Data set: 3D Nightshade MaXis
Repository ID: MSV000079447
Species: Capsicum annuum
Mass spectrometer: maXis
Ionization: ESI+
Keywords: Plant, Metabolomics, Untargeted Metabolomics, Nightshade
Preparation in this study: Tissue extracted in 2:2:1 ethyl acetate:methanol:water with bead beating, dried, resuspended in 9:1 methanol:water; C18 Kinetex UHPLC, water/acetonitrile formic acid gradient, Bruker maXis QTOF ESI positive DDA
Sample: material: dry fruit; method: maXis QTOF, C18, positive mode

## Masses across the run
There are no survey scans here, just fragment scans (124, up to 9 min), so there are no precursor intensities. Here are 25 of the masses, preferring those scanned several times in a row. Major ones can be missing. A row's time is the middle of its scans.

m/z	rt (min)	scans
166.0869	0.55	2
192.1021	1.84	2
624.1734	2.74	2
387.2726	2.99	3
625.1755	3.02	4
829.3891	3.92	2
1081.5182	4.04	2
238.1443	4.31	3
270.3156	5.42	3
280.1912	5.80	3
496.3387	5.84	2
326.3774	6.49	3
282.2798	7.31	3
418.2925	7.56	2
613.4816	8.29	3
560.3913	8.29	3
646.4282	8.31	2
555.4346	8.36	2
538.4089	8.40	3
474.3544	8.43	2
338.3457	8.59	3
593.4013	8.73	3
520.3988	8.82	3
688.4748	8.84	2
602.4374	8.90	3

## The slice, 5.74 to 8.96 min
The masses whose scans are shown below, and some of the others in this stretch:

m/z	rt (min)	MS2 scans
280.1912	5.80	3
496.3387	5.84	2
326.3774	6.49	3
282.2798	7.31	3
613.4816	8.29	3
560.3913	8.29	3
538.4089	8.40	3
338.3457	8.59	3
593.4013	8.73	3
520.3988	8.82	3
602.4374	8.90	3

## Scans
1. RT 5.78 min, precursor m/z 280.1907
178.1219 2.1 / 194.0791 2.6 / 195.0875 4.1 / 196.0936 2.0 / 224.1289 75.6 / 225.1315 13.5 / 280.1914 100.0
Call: C16H26NO3+; most likely C16H25NO3 as [M+H]+. No structure assigned. (p = 0.97).
Fragment ions:
- m/z 280.1914 C16H26NO3+ precursor
- m/z 224.1289 C12H18NO3+ (loss of C4H8)

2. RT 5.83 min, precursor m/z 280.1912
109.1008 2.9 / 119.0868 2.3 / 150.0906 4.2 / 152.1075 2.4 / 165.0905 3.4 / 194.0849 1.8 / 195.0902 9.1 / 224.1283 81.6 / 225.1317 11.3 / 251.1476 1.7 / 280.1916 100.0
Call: C16H26NO3+; most likely C16H25NO3 as [M+H]+. No structure assigned. (p = 0.97).
Fragment ions:
- m/z 280.1916 C16H26NO3+ precursor
- m/z 224.1283 C12H18NO3+ (loss of C4H8)
- m/z 165.0905 C10H13O2+
- m/z 150.0906 C9H12NO+

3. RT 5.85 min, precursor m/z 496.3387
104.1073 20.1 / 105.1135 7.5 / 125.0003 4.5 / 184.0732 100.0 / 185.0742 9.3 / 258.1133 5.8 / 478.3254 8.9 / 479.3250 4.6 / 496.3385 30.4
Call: Lipid: LPC 16:0 (C24H50NO7P, [M+H]+).
Fragment ions:
- m/z 496.3385 C24H51NO7P+ precursor
- m/z 478.3254 C24H49NO6P+ (loss of H2O)
- m/z 184.0732 C5H15NO4P+
- m/z 125.0003 C2H6O4P+
- m/z 104.1073 C5H14NO+

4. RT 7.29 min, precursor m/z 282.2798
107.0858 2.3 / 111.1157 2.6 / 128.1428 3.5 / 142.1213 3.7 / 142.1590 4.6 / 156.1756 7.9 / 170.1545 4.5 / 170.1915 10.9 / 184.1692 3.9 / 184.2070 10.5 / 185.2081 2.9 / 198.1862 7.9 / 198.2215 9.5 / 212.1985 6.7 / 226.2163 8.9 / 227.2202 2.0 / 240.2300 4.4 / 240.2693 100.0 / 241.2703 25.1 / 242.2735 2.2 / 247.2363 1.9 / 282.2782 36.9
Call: The ion is C18H36NO+. (p = 1.00).
Ranked candidates for C18H35NO [M+H]+:
- CCCCCCC=CCCCCCCCCNC(C)=O (in silico): 0.16
- something else: 0.84
Fragment ions:
- m/z 282.2782 C18H36NO+ precursor
- m/z 240.2693 C16H34N+ (loss of C2H2O)
- m/z 226.2163 C14H28NO+ (loss of C4H8)
- m/z 198.2215 C13H28N+ (loss of C5H8O)
- m/z 198.1862 C12H24NO+ (loss of C6H12)
- m/z 184.2070 C12H26N+ (loss of C6H10O)
- m/z 170.1915 C11H24N+
- m/z 170.1545 C10H20NO+
- m/z 156.1756 C10H22N+
- m/z 142.1590 C9H20N+

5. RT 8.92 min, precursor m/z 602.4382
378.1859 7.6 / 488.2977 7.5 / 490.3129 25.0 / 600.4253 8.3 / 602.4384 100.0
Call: The ion is C34H61NNaO6+. (p = 0.91).
Fragment ions:
- m/z 602.4384 C34H61NNaO6+ precursor
- m/z 490.3129 C26H45NNaO6+
- m/z 488.2977 C26H43NNaO6+
- m/z 378.1859 C18H29NNaO6+

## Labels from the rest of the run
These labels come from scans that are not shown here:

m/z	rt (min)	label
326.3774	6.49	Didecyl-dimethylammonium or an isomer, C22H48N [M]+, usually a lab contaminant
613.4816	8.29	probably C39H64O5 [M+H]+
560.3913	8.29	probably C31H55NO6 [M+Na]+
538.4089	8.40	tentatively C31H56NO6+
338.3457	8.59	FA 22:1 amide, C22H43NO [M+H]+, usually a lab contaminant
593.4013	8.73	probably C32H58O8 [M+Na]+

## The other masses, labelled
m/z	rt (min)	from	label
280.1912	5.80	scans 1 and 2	probably C16H25NO3 [M+H]+
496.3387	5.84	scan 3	LPC 16:0, C24H50NO7P [M+H]+
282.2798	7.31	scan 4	C18H36NO+
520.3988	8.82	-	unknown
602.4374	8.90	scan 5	C34H61NNaO6+